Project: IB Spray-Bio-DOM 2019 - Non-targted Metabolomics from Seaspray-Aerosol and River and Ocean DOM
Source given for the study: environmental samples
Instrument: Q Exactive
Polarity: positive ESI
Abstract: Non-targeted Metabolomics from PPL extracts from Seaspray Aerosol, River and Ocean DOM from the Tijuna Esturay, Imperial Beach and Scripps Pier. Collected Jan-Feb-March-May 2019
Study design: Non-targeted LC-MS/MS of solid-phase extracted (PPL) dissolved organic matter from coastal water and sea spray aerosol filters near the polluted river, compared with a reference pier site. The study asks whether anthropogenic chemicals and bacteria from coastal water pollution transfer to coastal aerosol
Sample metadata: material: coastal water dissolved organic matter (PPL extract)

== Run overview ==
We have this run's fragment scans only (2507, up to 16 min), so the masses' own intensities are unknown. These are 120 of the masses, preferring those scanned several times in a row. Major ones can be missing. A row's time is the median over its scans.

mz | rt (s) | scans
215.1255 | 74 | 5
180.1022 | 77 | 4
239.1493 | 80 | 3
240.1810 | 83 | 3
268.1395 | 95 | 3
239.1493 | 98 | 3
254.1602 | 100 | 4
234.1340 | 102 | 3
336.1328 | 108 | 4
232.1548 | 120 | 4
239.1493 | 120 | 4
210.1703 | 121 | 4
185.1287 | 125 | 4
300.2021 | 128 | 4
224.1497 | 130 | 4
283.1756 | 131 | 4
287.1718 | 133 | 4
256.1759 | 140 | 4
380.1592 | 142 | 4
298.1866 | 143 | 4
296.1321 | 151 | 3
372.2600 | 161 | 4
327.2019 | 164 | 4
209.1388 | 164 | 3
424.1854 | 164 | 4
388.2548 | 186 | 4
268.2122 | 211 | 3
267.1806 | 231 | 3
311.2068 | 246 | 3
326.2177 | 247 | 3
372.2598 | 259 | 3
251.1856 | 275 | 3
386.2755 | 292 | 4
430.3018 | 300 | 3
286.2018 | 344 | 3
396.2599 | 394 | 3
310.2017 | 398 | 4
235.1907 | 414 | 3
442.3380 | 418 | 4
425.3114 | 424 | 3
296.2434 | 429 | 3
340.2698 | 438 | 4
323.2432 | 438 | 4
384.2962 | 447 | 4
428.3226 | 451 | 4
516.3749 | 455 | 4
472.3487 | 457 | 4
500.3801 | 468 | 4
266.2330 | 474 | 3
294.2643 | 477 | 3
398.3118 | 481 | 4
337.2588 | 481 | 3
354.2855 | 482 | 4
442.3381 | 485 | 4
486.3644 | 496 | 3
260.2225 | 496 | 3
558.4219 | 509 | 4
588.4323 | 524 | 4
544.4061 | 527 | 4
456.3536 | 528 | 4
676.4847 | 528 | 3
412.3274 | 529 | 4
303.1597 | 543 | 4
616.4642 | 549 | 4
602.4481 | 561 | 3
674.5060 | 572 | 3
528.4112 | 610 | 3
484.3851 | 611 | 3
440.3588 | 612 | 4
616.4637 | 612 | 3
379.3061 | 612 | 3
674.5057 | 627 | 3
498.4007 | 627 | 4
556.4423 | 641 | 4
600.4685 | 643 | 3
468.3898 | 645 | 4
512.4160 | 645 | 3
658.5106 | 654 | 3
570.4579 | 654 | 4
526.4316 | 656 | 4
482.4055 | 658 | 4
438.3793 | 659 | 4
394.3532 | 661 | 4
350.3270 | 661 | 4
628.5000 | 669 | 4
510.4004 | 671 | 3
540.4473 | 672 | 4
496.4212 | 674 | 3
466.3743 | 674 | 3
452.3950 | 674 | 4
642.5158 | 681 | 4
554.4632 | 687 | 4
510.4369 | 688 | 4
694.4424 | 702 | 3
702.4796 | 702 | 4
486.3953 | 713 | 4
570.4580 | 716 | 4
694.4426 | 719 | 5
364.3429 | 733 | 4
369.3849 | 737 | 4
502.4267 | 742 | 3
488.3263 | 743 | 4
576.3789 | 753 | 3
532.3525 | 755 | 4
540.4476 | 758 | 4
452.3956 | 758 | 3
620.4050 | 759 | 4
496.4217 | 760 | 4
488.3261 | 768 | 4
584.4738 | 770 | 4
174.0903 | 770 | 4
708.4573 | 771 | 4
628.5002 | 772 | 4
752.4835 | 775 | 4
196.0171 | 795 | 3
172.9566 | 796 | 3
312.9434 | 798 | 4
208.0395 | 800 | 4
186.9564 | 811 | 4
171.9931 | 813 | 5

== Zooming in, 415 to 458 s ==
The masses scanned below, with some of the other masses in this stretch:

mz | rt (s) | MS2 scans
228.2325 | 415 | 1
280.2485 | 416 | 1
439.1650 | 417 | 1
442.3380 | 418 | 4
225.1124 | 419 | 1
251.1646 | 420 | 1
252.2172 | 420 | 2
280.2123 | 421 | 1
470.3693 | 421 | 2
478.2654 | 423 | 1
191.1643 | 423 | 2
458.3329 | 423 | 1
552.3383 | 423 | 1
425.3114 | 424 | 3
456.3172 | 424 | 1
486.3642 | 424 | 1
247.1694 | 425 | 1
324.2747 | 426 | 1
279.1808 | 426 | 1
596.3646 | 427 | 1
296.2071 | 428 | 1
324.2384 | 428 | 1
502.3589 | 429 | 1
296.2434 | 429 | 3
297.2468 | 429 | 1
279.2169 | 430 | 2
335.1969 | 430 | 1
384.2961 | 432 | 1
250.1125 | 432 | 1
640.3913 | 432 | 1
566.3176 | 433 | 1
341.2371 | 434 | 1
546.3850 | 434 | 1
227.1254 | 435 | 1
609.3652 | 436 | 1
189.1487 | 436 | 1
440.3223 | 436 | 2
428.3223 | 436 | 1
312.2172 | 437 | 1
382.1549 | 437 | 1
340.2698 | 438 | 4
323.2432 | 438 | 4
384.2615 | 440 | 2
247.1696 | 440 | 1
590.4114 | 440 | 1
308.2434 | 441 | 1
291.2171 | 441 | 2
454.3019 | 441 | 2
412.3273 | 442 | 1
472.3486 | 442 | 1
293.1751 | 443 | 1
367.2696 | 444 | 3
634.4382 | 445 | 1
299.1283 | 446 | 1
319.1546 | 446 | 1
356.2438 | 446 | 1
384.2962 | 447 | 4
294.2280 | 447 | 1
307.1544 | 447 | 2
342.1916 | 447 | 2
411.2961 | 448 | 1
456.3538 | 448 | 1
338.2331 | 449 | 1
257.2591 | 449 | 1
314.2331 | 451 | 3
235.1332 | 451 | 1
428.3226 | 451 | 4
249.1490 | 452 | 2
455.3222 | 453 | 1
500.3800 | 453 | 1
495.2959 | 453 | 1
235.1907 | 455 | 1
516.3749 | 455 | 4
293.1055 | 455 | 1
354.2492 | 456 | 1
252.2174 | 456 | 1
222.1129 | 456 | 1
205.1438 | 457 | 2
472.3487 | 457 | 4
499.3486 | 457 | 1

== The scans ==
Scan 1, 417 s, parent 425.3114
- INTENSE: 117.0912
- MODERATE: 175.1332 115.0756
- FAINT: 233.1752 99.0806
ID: Ion formula C21H45O8+; adduct and structure open. Confidence 1.00. Likely class: Organooxygen compounds.
Peaks: 233.1752 C12H25O4+ | 175.1332 C9H19O3+ | 117.0912 C6H13O2+ | 115.0756 C6H11O2+ | 99.0806 C6H11O+

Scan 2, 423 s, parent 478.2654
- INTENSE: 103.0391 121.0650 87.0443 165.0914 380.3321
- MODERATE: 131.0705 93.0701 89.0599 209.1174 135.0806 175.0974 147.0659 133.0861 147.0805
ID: [M+NH4]+ of C22H36O10; best candidate, uncertain: O=C(O)COCCOCCOCCOCCOCCOCCOCCOc1ccccc1. Confidence 0.52.
Chance of each structure for C22H36O10 [M+NH4]+: O=C(O)COCCOCCOCCOCCOCCOCCOCCOc1ccccc1 0.52 | none of these 0.48
Peaks: 209.1174 C12H17O3+ | 175.0974 C8H15O4+ | 165.0914 C10H13O2+ | 147.0805 C10H11O+ | 147.0659 C6H11O4+ | 135.0806 C9H11O+ | 131.0705 C6H11O3+ | 121.0650 C8H9O+ | 103.0391 C4H7O3+ | 93.0701 C7H9+ | 89.0599 C4H9O2+ | 87.0443 C4H7O2+

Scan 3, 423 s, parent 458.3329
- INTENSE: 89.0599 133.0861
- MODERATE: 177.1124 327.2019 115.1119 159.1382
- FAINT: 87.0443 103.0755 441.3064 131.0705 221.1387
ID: Ion C21H48NO9+, likely [M+NH4]+ of C21H44O9; structure open. Confidence 0.99. Likely class: Organooxygen compounds.
Chance of each structure for C21H44O9 [M+NH4]+: CCCCOCC(C)OCCOCCOCCOCCOCCOCCOCCO (in silico) 0.10 | CCCCCOCCOCCOCCOCCOCCOCCOCCOCCO 0.10 | CCC(C)COCCOCCOCCOCCOCCOCCOCCOCCO 0.06 | CC(C)CCOCCOCCOCCOCCOCCOCCOCCOCCO 0.05 | none of these 0.69
Peaks: 441.3064 C21H45O9+ (loss of NH3) | 327.2019 C14H31O8+ | 221.1387 C10H21O5+ | 177.1124 C8H17O4+ | 159.1382 C9H19O2+ | 131.0705 C6H11O3+ | 115.1119 C7H15O+ | 103.0755 C5H11O2+ | 89.0599 C4H9O2+ | 87.0443 C4H7O2+

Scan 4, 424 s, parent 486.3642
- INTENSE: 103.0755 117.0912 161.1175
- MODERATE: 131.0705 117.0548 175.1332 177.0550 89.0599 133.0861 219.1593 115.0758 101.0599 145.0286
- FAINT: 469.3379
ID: Ion C23H52NO9+, likely [M+NH4]+ of C23H48O9; structure open. Confidence 0.89.
Peaks: 469.3379 C23H49O9+ (loss of NH3) | 219.1593 C11H23O4+ | 177.0550 C10H9O3+ | 175.1332 C9H19O3+ | 161.1175 C8H17O3+ | 145.0286 C9H5O2+ | 131.0705 C6H11O3+ | 117.0912 C6H13O2+ | 117.0548 C5H9O3+ | 115.0758 C6H11O2+ | 103.0755 C5H11O2+ | 101.0599 C5H9O2+ | 89.0599 C4H9O2+

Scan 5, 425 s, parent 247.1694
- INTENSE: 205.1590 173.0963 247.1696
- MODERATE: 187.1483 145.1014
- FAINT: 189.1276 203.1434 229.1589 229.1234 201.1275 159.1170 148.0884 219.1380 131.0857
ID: Ion formula C16H23O2+; adduct and structure open. Confidence 1.00.
Peaks: 247.1696 C16H23O2+ precursor | 229.1589 C16H21O+ (loss of H2O) | 219.1380 C14H19O2+ (loss of C2H4) | 205.1590 C14H21O+ (loss of C2H2O) | 203.1434 C14H19O+ (loss of C2H4O) | 201.1275 C14H17O+ (loss of C2H6O) | 189.1276 C13H17O+ (loss of C3H6O) | 187.1483 C14H19+ (loss of C2H4O2) | 173.0963 C12H13O+ (loss of C4H10O) | 159.1170 C12H15+ (loss of C4H8O2) | 145.1014 C11H13+ | 131.0857 C10H11+

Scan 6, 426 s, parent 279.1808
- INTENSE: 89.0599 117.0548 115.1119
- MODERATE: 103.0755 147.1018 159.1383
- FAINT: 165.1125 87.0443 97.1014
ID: Ion C13H27O6+, likely [M+H]+ of C13H26O6; structure open. Confidence 0.88.
Peaks: 165.1125 C7H17O4+ | 159.1383 C9H19O2+ | 147.1018 C7H15O3+ | 117.0548 C5H9O3+ | 115.1119 C7H15O+ | 103.0755 C5H11O2+ | 97.1014 C7H13+ | 89.0599 C4H9O2+ | 87.0443 C4H7O2+

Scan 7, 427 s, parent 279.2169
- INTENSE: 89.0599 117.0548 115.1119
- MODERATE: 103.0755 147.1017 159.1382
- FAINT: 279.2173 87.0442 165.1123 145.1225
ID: Ion formula C14H31O5+; adduct and structure open. Confidence 0.98.
Peaks: 279.2173 C14H31O5+ precursor | 165.1123 C7H17O4+ | 159.1382 C9H19O2+ | 147.1017 C7H15O3+ | 145.1225 C8H17O2+ | 117.0548 C5H9O3+ | 115.1119 C7H15O+ | 103.0755 C5H11O2+ | 89.0599 C4H9O2+ | 87.0442 C4H7O2+

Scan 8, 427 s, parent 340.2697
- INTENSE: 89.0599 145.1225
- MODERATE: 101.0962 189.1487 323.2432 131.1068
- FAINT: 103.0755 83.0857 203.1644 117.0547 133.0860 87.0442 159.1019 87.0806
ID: [M+NH4]+ of C16H34O6; a weak lead is 2-[2-[4-[2-(2-butoxyethoxy)ethoxy]butoxy]ethoxy]ethanol, CCCCOCCOCCOCCCCOCCOCCO or something close to it. Confidence 0.51. Likely class: Organooxygen compounds.
Peaks: 323.2432 C16H35O6+ (loss of NH3) | 159.1019 C8H15O3+ | 145.1225 C8H17O2+ | 131.1068 C7H15O2+ | 117.0547 C5H9O3+ | 103.0755 C5H11O2+ | 101.0962 C6H13O+ | 89.0599 C4H9O2+ | 87.0806 C5H11O+ | 87.0442 C4H7O2+ | 83.0857 C6H11+

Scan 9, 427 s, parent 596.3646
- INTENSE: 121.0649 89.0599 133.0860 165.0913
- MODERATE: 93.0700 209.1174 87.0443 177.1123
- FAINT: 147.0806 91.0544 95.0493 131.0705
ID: Likely OCCOCCOCCOCCOCCOCCOCCOCCOCCOCCOCCOc1ccccc1 (C28H50O12, [M+NH4]+). Confidence 0.77. Likely class: Phenol ethers.
Chance of each structure for C28H50O12 [M+NH4]+: OCCOCCOCCOCCOCCOCCOCCOCCOCCOCCOCCOc1ccccc1 0.77 | none of these 0.23
Peaks: 209.1174 C12H17O3+ from *CCOCCOCCOc1ccccc1 | 177.1123 C8H17O4+ from *CCOCCOCCOCCO | 165.0913 C10H13O2+ from *CCOCCOc1ccccc1 | 147.0806 C10H11O+ | 131.0705 C6H11O3+ | 121.0649 C8H9O+ from *CCOc1ccccc1 | 95.0493 C6H7O+ from *Oc1ccccc1 | 93.0700 C7H9+ | 91.0544 C7H7+ | 89.0599 C4H9O2+ from *CCOCCO | 87.0443 C4H7O2+

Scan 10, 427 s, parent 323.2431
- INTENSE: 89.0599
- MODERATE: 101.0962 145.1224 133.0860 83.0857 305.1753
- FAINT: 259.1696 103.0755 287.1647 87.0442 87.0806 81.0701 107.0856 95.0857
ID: Appears at about the same time as scan 8, and together they fit one molecule, C16H34O6, as [M+NH4]+ there and [M+H]+ here. So this ion is probably C16H35O6+.
Peaks: 145.1224 C8H17O2+ | 107.0856 C8H11+ | 103.0755 C5H11O2+ | 101.0962 C6H13O+ | 95.0857 C7H11+ | 89.0599 C4H9O2+ | 87.0806 C5H11O+ | 87.0442 C4H7O2+ | 83.0857 C6H11+ | 81.0701 C6H9+

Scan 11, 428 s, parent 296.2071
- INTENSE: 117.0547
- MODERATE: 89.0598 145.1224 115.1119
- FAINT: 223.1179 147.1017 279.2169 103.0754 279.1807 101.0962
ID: Elutes with scan 6, and together they fit one molecule, C13H26O6, as [M+H]+ there and [M+NH4]+ here. [M+NH4]+ of C13H26O6; best candidate, uncertain: methyl 2-[2-[2-(2-butoxyethoxy)ethoxy]ethoxy]acetate, CCCCOCCOCCOCCOCC(=O)OC. Confidence 0.65.
Chance of each structure for C13H26O6 [M+NH4]+: methyl 2-[2-[2-(2-butoxyethoxy)ethoxy]ethoxy]acetate, CCCCOCCOCCOCCOCC(=O)OC 0.65 | none of these 0.35
Peaks: 279.1807 C13H27O6+ (loss of NH3) | 223.1179 C9H19O6+ (loss of C4H11N) | 147.1017 C7H15O3+ | 145.1224 C8H17O2+ | 117.0547 C5H9O3+ | 115.1119 C7H15O+ | 103.0754 C5H11O2+ | 101.0962 C6H13O+ | 89.0598 C4H9O2+

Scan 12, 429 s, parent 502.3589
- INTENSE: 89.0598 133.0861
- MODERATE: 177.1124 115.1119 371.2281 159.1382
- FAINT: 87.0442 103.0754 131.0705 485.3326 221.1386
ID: Ion C23H52NO10+, likely [M+NH4]+ of C23H48O10; structure open. Confidence 0.99.
Chance of each structure for C23H48O10 [M+NH4]+: CCCCCOCCOCCOCCOCCOCCOCCOCCOCCOCCO 0.34 | CC(C)CCOCCOCCOCCOCCOCCOCCOCCOCCOCCO 0.15 | CCC(C)COCCOCCOCCOCCOCCOCCOCCOCCOCCO 0.11 | none of these 0.40
Peaks: 485.3326 C23H49O10+ (loss of NH3) | 371.2281 C16H35O9+ | 221.1386 C10H21O5+ | 177.1124 C8H17O4+ | 159.1382 C9H19O2+ | 131.0705 C6H11O3+ | 115.1119 C7H15O+ | 103.0754 C5H11O2+ | 89.0598 C4H9O2+ | 87.0442 C4H7O2+

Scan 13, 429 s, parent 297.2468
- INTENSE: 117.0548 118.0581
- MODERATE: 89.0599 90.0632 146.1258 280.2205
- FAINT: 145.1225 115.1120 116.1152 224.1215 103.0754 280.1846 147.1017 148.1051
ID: Ion C14H34NO5+, likely [M+NH4]+ of C14H30O5; structure open. What was isolated is the M+1 isotope of that ion. Confidence 0.81.

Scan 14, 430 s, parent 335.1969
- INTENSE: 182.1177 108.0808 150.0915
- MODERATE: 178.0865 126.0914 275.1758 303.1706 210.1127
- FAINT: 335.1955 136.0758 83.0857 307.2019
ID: Ion formula C18H27N2O4+; adduct and structure open. Confidence 0.97.
Peaks: 335.1955 C18H27N2O4+ precursor | 307.2019 C17H27N2O3+ (loss of CO) | 303.1706 C17H23N2O3+ (loss of CH4O) | 275.1758 C16H23N2O2+ (loss of C2H4O2) | 210.1127 C11H16NO3+ | 182.1177 C10H16NO2+ | 178.0865 C10H12NO2+ | 150.0915 C9H12NO+ | 136.0758 C8H10NO+ | 126.0914 C7H12NO+ | 108.0808 C7H10N+ | 83.0857 C6H11+

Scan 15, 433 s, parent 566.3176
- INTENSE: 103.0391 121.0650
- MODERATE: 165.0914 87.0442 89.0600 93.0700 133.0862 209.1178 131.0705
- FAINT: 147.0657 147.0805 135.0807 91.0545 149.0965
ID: [M+NH4]+ of C26H44O12; best candidate, uncertain: O=C(O)COCCOCCOCCOCCOCCOCCOCCOCCOCCOc1ccccc1. Confidence 0.56.
Chance of each structure for C26H44O12 [M+NH4]+: O=C(O)COCCOCCOCCOCCOCCOCCOCCOCCOCCOc1ccccc1 0.56 | none of these 0.44
Peaks: 209.1178 C12H17O3+ | 165.0914 C10H13O2+ | 149.0965 C10H13O+ | 147.0805 C10H11O+ | 147.0657 C6H11O4+ | 135.0807 C9H11O+ | 131.0705 C6H11O3+ | 121.0650 C8H9O+ | 103.0391 C4H7O3+ | 93.0700 C7H9+ | 91.0545 C7H7+ | 89.0600 C4H9O2+ | 87.0442 C4H7O2+

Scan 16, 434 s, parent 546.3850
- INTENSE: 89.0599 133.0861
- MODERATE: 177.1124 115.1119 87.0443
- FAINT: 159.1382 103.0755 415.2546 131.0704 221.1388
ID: Ion C25H56NO11+, likely [M+NH4]+ of C25H52O11; structure open. Confidence 0.95. Likely class: Organooxygen compounds.
Chance of each structure for C25H52O11 [M+NH4]+: CC(CO)OCC(C)OCC(C)OCC(C)OCC(C)OCCOCCOCCOCCOCCO (in silico) 0.11 | CC(O)COC(C)COC(C)COC(C)COC(C)COCCOCCOCCOCCOCCO (in silico) 0.05 | none of these 0.84
Peaks: 415.2546 C18H39O10+ | 221.1388 C10H21O5+ | 177.1124 C8H17O4+ | 159.1382 C9H19O2+ | 131.0704 C6H11O3+ | 115.1119 C7H15O+ | 103.0755 C5H11O2+ | 89.0599 C4H9O2+ | 87.0443 C4H7O2+

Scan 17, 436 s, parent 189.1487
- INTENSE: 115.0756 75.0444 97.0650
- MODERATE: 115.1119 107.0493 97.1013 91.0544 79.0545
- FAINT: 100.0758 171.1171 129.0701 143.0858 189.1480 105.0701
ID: Ion C10H21O3+, likely [M+H]+ of C10H20O3; structure open. Confidence 0.95.
Peaks: 189.1480 C10H21O3+ precursor | 115.1119 C7H15O+ (loss of C3H6O2) | 115.0756 C6H11O2+ (loss of C4H10O) | 105.0701 C8H9+ | 97.1013 C7H13+ (loss of C3H8O3) | 97.0650 C6H9O+ | 91.0544 C7H7+ | 79.0545 C6H7+ | 75.0444 C3H7O2+

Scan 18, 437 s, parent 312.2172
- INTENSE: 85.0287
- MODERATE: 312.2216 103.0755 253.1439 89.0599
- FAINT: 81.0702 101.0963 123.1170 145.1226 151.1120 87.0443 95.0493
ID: Level 3: CAR 10:2 | C17H29NO4 | [M+H]+.
Peaks: 253.1439 C14H21O4+ (loss of C3H9N) | 151.1120 C10H15O+ | 145.1226 C8H17O2+ | 123.1170 C9H15+ | 103.0755 C5H11O2+ | 101.0963 C6H13O+ | 95.0493 C6H7O+ | 87.0443 C4H7O2+ | 85.0287 C4H5O2+ | 81.0702 C6H9+

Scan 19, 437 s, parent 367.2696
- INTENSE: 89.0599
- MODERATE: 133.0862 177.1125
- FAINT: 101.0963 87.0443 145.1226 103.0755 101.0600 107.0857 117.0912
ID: Ion C18H39O7+, likely [M+H]+ of C18H38O7; structure open. Confidence 0.96.
Peaks: 177.1125 C8H17O4+ | 145.1226 C8H17O2+ | 117.0912 C6H13O2+ | 107.0857 C8H11+ | 103.0755 C5H11O2+ | 101.0963 C6H13O+ | 101.0600 C5H9O2+ | 89.0599 C4H9O2+ | 87.0443 C4H7O2+

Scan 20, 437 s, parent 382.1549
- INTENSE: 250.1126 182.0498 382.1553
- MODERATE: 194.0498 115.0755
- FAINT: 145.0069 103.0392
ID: Likely CSc1nc(NCC=C(C)C)c2ncn(C3OC(CO)C(O)C3O)c2n1 (C16H23N5O4S, [M+H]+). Confidence 0.75. Likely class: Purine nucleosides.
Chance of each structure for C16H23N5O4S [M+H]+: CSc1nc(NCC=C(C)C)c2ncn(C3OC(CO)C(O)C3O)c2n1 0.75 | none of these 0.25
Peaks: 382.1553 C16H24N5O4S+ precursor | 250.1126 C11H16N5S+ from *n1cnc2c(NCC=C(C)C)nc(SC)nc21 | 194.0498 C7H8N5S+ | 182.0498 C6H8N5S+ | 145.0069 C4H5N2O2S+ | 115.0755 C6H11O2+ | 103.0392 C4H7O3+

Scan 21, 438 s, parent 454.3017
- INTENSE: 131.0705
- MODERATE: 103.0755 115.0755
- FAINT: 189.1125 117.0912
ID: Best ion formula, uncertain: C21H44NO9+. Confidence 0.66.
Peaks: 189.1125 C9H17O4+ | 131.0705 C6H11O3+ | 117.0912 C6H13O2+ | 115.0755 C6H11O2+ | 103.0755 C5H11O2+

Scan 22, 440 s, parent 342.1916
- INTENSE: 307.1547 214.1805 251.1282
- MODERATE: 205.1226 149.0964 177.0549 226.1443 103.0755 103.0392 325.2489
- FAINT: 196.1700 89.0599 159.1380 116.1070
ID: Ion formula C17H28NO6+; adduct and structure open. Confidence 0.98.
Peaks: 307.1547 C17H23O5+ (loss of H2O + NH3) | 251.1282 C14H19O4+ (loss of C3H9NO2) | 226.1443 C12H20NO3+ | 214.1805 C12H24NO2+ | 205.1226 C13H17O2+ | 196.1700 C12H22NO+ | 177.0549 C10H9O3+ | 159.1380 C9H19O2+ | 149.0964 C10H13O+ | 103.0755 C5H11O2+ | 103.0392 C4H7O3+ | 89.0599 C4H9O2+

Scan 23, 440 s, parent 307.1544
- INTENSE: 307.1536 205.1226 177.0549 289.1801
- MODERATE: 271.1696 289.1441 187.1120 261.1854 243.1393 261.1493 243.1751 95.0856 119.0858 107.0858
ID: Ion formula C17H23O5+; adduct and structure open. Confidence 0.99.
Peaks: 307.1536 C17H23O5+ precursor | 289.1441 C17H21O4+ (loss of H2O) | 261.1493 C16H21O3+ (loss of CH2O2) | 243.1393 C16H19O2+ (loss of CH2O2 + H2O) | 205.1226 C13H17O2+ | 187.1120 C13H15O+ | 177.0549 C10H9O3+ | 119.0858 C9H11+ | 107.0858 C8H11+ | 95.0856 C7H11+

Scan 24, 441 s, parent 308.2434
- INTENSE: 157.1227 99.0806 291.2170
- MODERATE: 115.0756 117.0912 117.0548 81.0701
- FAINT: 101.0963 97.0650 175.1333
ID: Ion C15H34NO5+, likely [M+NH4]+ of C15H30O5; structure open. Confidence 0.90.
Peaks: 291.2170 C15H31O5+ (loss of NH3) | 175.1333 C9H19O3+ | 157.1227 C9H17O2+ | 117.0912 C6H13O2+ | 117.0548 C5H9O3+ | 115.0756 C6H11O2+ | 101.0963 C6H13O+ | 99.0806 C6H11O+ | 97.0650 C6H9O+ | 81.0701 C6H9+

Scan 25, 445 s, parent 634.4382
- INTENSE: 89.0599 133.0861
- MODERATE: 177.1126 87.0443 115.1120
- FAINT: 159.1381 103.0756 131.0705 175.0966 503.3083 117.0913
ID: Ion C29H64NO13+, likely [M+NH4]+ of C29H60O13; structure open. Confidence 0.97.
Chance of each structure for C29H60O13 [M+NH4]+: CCC(C)COCCOCCOCCOCCOCCOCCOCCOCCOCCOCCOCCOCCO 0.24 | CCCCCOCCOCCOCCOCCOCCOCCOCCOCCOCCOCCOCCOCCO 0.22 | CC(C)CCOCCOCCOCCOCCOCCOCCOCCOCCOCCOCCOCCOCCO (in silico) 0.03 | none of these 0.51
Peaks: 503.3083 C22H47O12+ | 177.1126 C8H17O4+ | 175.0966 C8H15O4+ | 159.1381 C9H19O2+ | 131.0705 C6H11O3+ | 117.0913 C6H13O2+ | 115.1120 C7H15O+ | 103.0756 C5H11O2+ | 89.0599 C4H9O2+ | 87.0443 C4H7O2+

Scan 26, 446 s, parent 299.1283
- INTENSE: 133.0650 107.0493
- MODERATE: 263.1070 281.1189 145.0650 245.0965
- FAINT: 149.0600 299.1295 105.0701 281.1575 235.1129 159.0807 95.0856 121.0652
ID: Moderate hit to Enterolactone, O=C1OCC(Cc2cccc(O)c2)C1Cc1cccc(O)c1; C18H18O4 as [M+H]+. The formula is firmer than the structure. (Furanoid lignans).
Peaks: 299.1295 C18H19O4+ precursor | 263.1070 C18H15O2+ (loss of 2 H2O) | 245.0965 C18H13O+ (loss of 3 H2O) | 235.1129 C17H15O+ (loss of CH2O2 + H2O) | 159.0807 C11H11O+ | 149.0600 C9H9O2+ | 145.0650 C10H9O+ | 133.0650 C9H9O+ | 121.0652 C8H9O+ | 107.0493 C7H7O+ | 105.0701 C8H9+

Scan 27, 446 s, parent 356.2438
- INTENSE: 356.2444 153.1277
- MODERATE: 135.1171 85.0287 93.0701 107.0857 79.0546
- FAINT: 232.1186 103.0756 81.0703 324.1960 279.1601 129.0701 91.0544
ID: Lipid: CAR 12:2;O (C19H33NO5, [M+H]+).
Peaks: 356.2444 C19H34NO5+ precursor | 279.1601 C16H23O4+ | 232.1186 C10H18NO5+ | 153.1277 C10H17O+ | 135.1171 C10H15+ | 129.0701 C10H9+ | 107.0857 C8H11+ | 103.0756 C5H11O2+ | 93.0701 C7H9+ | 91.0544 C7H7+ | 85.0287 C4H5O2+ | 81.0703 C6H9+ | 79.0546 C6H7+

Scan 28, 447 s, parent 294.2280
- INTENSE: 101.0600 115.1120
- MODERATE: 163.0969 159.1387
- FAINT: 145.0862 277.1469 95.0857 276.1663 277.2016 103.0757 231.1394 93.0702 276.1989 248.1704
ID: Best ion formula, uncertain: C14H32NO5+. Confidence 0.84.
Peaks: 277.2016 C14H29O5+ (loss of NH3) | 163.0969 C7H15O4+ | 159.1387 C9H19O2+ | 145.0862 C7H13O3+ | 115.1120 C7H15O+ | 103.0757 C5H11O2+ | 101.0600 C5H9O2+ | 95.0857 C7H11+ | 93.0702 C7H9+

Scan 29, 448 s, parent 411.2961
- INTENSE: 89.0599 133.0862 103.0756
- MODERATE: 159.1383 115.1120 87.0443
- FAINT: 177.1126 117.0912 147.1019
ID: Ion C20H43O8+, likely [M+H]+ of C20H42O8; structure open. Confidence 0.96.
Peaks: 177.1126 C8H17O4+ | 159.1383 C9H19O2+ | 147.1019 C7H15O3+ | 117.0912 C6H13O2+ | 115.1120 C7H15O+ | 103.0756 C5H11O2+ | 89.0599 C4H9O2+ | 87.0443 C4H7O2+

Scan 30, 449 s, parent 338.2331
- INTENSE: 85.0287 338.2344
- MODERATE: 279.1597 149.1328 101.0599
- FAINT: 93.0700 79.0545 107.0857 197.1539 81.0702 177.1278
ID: Comes out with scan 27, and together they fit one molecule, C19H33NO5, as [M+H]+ there and [M+H-H2O]+ here. Going by this scan only: Lipid: CAR 12:3 (C19H31NO4, [M+H]+).
Peaks: 338.2344 C19H32NO4+ precursor | 279.1597 C16H23O4+ (loss of C3H9N) | 197.1539 C12H21O2+ | 177.1278 C12H17O+ | 149.1328 C11H17+ | 107.0857 C8H11+ | 101.0599 C5H9O2+ | 93.0700 C7H9+ | 85.0287 C4H5O2+ | 81.0702 C6H9+ | 79.0545 C6H7+

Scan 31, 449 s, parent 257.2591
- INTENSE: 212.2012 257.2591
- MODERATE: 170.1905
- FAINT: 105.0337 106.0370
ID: Likely N-[3-(dimethylamino)propyl]decanamide, CCCCCCCCCC(=O)NCCCN(C)C (C15H32N2O, [M+H]+). Confidence 0.76. Likely class: Fatty Acyls.
Chance of each structure for C15H32N2O [M+H]+: N-[3-(dimethylamino)propyl]decanamide, CCCCCCCCCC(=O)NCCCN(C)C 0.76 | none of these 0.24
Peaks: 257.2591 C15H33N2O+ precursor | 212.2012 C13H26NO+ (loss of C2H7N) | 170.1905 C11H24N+ (loss of C4H9NO)

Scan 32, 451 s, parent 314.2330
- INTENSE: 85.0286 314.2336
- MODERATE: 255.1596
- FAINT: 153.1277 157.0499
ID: [M+H]+ of CAR 10:1, C17H31NO4 (rule-based lipid annotation).
Peaks: 314.2336 C17H32NO4+ precursor | 255.1596 C14H23O4+ (loss of C3H9N) | 157.0499 C7H9O4+ | 153.1277 C10H17O+ | 85.0286 C4H5O2+

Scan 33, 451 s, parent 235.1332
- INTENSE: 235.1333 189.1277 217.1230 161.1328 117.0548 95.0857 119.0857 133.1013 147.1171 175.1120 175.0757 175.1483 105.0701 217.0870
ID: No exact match. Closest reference: parthenolide, C=C1C(=O)OC2C1CCC(C)=CCCC1(C)OC21 ([M+H]+ 249.1485), shifted by -14.0157 (-CH2). 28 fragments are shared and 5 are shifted. So [M+H]+ of C14H18O3. Treat the relationship as a lead only.
Peaks: 235.1333 C14H19O3+ precursor | 217.1230 C14H17O2+ (loss of H2O) | 189.1277 C13H17O+ (loss of CH2O2) | 175.1120 C12H15O+ (loss of C2H4O2) | 175.0757 C11H11O2+ (loss of C3H8O) | 161.1328 C12H17+ (loss of C2H2O3) | 147.1171 C11H15+ (loss of C3H4O3) | 119.0857 C9H11+ | 105.0701 C8H9+ | 95.0857 C7H11+

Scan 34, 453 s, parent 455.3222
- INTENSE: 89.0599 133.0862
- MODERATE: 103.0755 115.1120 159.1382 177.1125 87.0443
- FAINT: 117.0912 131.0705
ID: Ion formula C22H47O9+; adduct and structure open. Confidence 1.00. Likely class: Organooxygen compounds.
Peaks: 177.1125 C8H17O4+ | 159.1382 C9H19O2+ | 131.0705 C6H11O3+ | 117.0912 C6H13O2+ | 115.1120 C7H15O+ | 103.0755 C5H11O2+ | 89.0599 C4H9O2+ | 87.0443 C4H7O2+

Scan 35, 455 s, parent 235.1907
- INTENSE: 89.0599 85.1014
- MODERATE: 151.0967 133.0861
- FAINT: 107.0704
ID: Level 3: related to the [M+H]+ ion of Tetraethyleneglycol monobutyl ether, CCCCOCCOCCOCCOCCO, with -O (-15.9949 Da). (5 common, 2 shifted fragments) Likely C12H26O4, observed as [M+H]+. Most simply one oxygen fewer (a deoxy form), position undetermined. The link is tentative.
Peaks: 151.0967 C6H15O4+ (loss of C6H12) | 107.0704 C4H11O3+ | 89.0599 C4H9O2+ | 85.1014 C6H13+

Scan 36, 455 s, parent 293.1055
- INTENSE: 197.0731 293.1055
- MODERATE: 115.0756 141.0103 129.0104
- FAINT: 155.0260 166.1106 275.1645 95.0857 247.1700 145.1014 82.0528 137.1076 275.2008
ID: [M+H]+ of C15H17ClN2O2: Climbazole, CC(C)(C)C(=O)C(Oc1ccc(Cl)cc1)n1ccnc1, or an isomer much like it. Confidence 1.00.
Chance of each structure for C15H17ClN2O2 [M+H]+: Climbazole, CC(C)(C)C(=O)C(Oc1ccc(Cl)cc1)n1ccnc1 0.50 | none of these 0.50
Peaks: 293.1055 C15H18ClN2O2+ precursor | 197.0731 C11H14ClO+ (loss of C4H4N2O) | 155.0260 C8H8ClO+ | 145.1014 C11H13+ | 141.0103 C7H6ClO+ | 137.1076 C8H13N2+ | 129.0104 C6H6ClO+ | 115.0756 C6H11O2+ | 95.0857 C7H11+

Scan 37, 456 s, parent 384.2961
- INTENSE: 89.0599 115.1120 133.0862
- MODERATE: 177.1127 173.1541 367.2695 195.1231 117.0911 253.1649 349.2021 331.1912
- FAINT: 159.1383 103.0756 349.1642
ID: This mass peaks at the same time as that of scan 19, and the two masses fit one molecule, C18H38O7, as [M+H]+ there and [M+NH4]+ here. That would make the ion C18H42NO7+.
Peaks: 367.2695 C18H39O7+ (loss of NH3) | 253.1649 C11H25O6+ | 195.1231 C8H19O5+ | 177.1127 C8H17O4+ | 173.1541 C10H21O2+ | 159.1383 C9H19O2+ | 117.0911 C6H13O2+ | 115.1120 C7H15O+ | 103.0756 C5H11O2+ | 89.0599 C4H9O2+

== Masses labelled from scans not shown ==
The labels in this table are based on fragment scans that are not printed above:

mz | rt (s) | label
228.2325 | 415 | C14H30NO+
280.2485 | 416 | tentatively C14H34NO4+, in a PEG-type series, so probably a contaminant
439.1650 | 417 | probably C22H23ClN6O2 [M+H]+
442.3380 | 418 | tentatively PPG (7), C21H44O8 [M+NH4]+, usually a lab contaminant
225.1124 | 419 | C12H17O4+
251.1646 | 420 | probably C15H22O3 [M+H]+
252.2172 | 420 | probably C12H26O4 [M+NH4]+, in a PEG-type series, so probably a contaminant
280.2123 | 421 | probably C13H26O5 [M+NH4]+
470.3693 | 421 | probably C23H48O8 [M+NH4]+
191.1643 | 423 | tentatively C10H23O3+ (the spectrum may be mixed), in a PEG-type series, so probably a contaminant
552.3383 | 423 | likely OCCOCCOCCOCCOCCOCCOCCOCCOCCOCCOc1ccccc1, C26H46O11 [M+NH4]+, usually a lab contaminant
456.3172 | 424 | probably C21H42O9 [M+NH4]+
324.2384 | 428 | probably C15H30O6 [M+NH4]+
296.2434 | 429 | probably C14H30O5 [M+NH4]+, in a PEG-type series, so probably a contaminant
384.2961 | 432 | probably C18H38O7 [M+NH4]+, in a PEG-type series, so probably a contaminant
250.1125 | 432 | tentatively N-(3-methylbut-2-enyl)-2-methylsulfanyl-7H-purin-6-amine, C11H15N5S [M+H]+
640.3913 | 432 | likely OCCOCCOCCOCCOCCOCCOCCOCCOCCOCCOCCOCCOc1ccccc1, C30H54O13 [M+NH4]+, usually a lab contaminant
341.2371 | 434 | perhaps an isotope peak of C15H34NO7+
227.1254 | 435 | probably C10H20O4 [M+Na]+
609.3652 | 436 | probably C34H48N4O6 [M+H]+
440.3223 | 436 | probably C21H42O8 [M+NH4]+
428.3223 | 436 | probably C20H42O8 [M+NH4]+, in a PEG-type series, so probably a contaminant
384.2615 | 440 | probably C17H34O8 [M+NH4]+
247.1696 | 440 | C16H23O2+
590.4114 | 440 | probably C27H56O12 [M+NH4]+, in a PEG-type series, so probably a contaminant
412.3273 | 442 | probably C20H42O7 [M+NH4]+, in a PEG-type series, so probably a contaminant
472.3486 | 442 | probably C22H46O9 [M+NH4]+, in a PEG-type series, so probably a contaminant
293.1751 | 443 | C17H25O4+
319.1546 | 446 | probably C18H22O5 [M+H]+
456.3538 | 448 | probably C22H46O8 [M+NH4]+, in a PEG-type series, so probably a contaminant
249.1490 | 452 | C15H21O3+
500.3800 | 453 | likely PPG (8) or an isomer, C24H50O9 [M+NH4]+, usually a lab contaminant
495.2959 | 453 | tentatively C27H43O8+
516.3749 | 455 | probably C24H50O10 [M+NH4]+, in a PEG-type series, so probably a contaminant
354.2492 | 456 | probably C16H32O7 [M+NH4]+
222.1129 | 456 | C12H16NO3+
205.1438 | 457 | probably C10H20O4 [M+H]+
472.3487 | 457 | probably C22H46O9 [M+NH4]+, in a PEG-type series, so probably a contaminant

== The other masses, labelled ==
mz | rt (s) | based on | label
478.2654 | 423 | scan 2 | tentatively O=C(O)COCCOCCOCCOCCOCCOCCOCCOc1ccccc1, C22H36O10 [M+NH4]+, usually a lab contaminant
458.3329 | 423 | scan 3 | probably C21H44O9 [M+NH4]+, in a PEG-type series, so probably a contaminant
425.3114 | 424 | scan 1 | C21H45O8+
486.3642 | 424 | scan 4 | probably C23H48O9 [M+NH4]+, in a PEG-type series, so probably a contaminant
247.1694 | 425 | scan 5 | C16H23O2+
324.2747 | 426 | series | likely a PEG-type polymer or detergent, in a series with steps of C2H4O
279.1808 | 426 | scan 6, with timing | probably [M+H]+ of the molecule that gives 296.2071 (C13H26O6), usually a lab contaminant
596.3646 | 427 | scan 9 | likely OCCOCCOCCOCCOCCOCCOCCOCCOCCOCCOCCOc1ccccc1, C28H50O12 [M+NH4]+, usually a lab contaminant
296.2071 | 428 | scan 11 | tentatively methyl 2-[2-[2-(2-butoxyethoxy)ethoxy]ethoxy]acetate, C13H26O6 [M+NH4]+, usually a lab contaminant
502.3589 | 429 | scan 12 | probably C23H48O10 [M+NH4]+, in a PEG-type series, so probably a contaminant
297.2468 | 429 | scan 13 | perhaps an isotope peak of C14H34NO5+
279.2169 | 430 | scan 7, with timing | probably [M+H]+ of the molecule that gives 296.2434 (C14H30O5), in a PEG-type series, so probably a contaminant
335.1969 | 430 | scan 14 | C18H27N2O4+
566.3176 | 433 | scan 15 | tentatively O=C(O)COCCOCCOCCOCCOCCOCCOCCOCCOCCOc1ccccc1, C26H44O12 [M+NH4]+, usually a lab contaminant
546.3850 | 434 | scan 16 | probably C25H52O11 [M+NH4]+, in a PEG-type series, so probably a contaminant
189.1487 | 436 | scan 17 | probably C10H20O3 [M+H]+
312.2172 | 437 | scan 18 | CAR 10:2, C17H29NO4 [M+H]+
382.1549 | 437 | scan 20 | likely CSc1nc(NCC=C(C)C)c2ncn(C3OC(CO)C(O)C3O)c2n1, C16H23N5O4S [M+H]+
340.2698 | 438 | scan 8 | tentatively 2-[2-[4-[2-(2-butoxyethoxy)ethoxy]butoxy]ethoxy]ethanol or an isomer, C16H34O6 [M+NH4]+, usually a lab contaminant
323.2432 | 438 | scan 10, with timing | probably [M+H]+ of the molecule that gives 340.2698 (C16H34O6), usually a lab contaminant
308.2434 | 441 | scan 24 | probably C15H30O5 [M+NH4]+
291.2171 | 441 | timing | probably [M+H]+ of the molecule that gives 308.2434 (C15H30O5)
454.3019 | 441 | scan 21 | tentatively C21H44NO9+
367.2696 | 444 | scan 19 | probably C18H38O7 [M+H]+, in a PEG-type series, so probably a contaminant
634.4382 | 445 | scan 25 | probably C29H60O13 [M+NH4]+, in a PEG-type series, so probably a contaminant
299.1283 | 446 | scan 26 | tentatively Enterolactone or an isomer, C18H18O4 [M+H]+
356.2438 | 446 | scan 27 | CAR 12:2;O, C19H33NO5 [M+H]+
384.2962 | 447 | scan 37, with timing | probably [M+NH4]+ of the molecule that gives 367.2696 (C18H38O7), in a PEG-type series, so probably a contaminant
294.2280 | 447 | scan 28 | tentatively C14H32NO5+
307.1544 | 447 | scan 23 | C17H23O5+
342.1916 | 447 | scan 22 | C17H28NO6+
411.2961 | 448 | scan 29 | probably C20H42O8 [M+H]+, in a PEG-type series, so probably a contaminant
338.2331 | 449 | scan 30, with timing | CAR 12:3, C19H31NO4 [M+H]+, though it may just be [M+H-H2O]+ of the molecule that gives 356.2438 (CAR 12:2;O)
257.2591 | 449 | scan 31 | likely N-[3-(dimethylamino)propyl]decanamide, C15H32N2O [M+H]+, usually a lab contaminant
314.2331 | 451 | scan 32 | CAR 10:1, C17H31NO4 [M+H]+
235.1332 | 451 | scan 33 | probably C14H18O3 [M+H]+
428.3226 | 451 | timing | probably [M+NH4]+ of the molecule that gives 411.2961 (C20H42O8), in a PEG-type series, so probably a contaminant
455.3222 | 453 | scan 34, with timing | probably [M+H]+ of the molecule that gives 472.3487 (C22H46O9), in a PEG-type series, so probably a contaminant
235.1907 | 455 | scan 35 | probably C12H26O4 [M+H]+, in a PEG-type series, so probably a contaminant
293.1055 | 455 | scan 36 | Climbazole or an isomer, C15H17ClN2O2 [M+H]+
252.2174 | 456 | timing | probably [M+NH4]+ of the molecule that gives 235.1907 (C12H26O4), in a PEG-type series, so probably a contaminant
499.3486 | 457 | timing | probably [M+H]+ of the molecule that gives 516.3749 (C24H50O10), in a PEG-type series, so probably a contaminant

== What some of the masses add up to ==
- At 428 s, 2 masses probably come from one molecule, tentatively methyl 2-[2-[2-(2-butoxyethoxy)ethoxy]ethoxy]acetate (C13H26O6), usually a lab contaminant: 296.2071 [M+NH4]+ and 279.1808 [M+H]+.
- At 429 s, 2 masses probably come from one molecule, C14H30O5, in a PEG-type series, so probably a contaminant: 296.2434 [M+NH4]+ and 279.2169 [M+H]+.
- At 438 s, 2 masses probably come from one molecule, tentatively 2-[2-[4-[2-(2-butoxyethoxy)ethoxy]butoxy]ethoxy]ethanol or an isomer (C16H34O6), usually a lab contaminant: 340.2698 [M+NH4]+ and 323.2432 [M+H]+.
- At 441 s, 2 masses probably come from one molecule, C15H30O5: 308.2434 [M+NH4]+ and 291.2171 [M+H]+.
- At 444 s, 2 masses probably come from one molecule, C18H38O7, in a PEG-type series, so probably a contaminant: 367.2696 [M+H]+ and 384.2962 [M+NH4]+.
- At 448 s, 2 masses probably come from one molecule, C20H42O8, in a PEG-type series, so probably a contaminant: 411.2961 [M+H]+ and 428.3226 [M+NH4]+.
- At 455 s, 2 masses probably come from one molecule, C12H26O4, in a PEG-type series, so probably a contaminant: 235.1907 [M+H]+ and 252.2174 [M+NH4]+.
- At 455 s, 2 masses probably come from one molecule, C24H50O10, in a PEG-type series, so probably a contaminant: 516.3749 [M+NH4]+ and 499.3486 [M+H]+.
- At 457 s, 2 masses probably come from one molecule, C22H46O9, in a PEG-type series, so probably a contaminant: 472.3487 [M+NH4]+ and 455.3222 [M+H]+.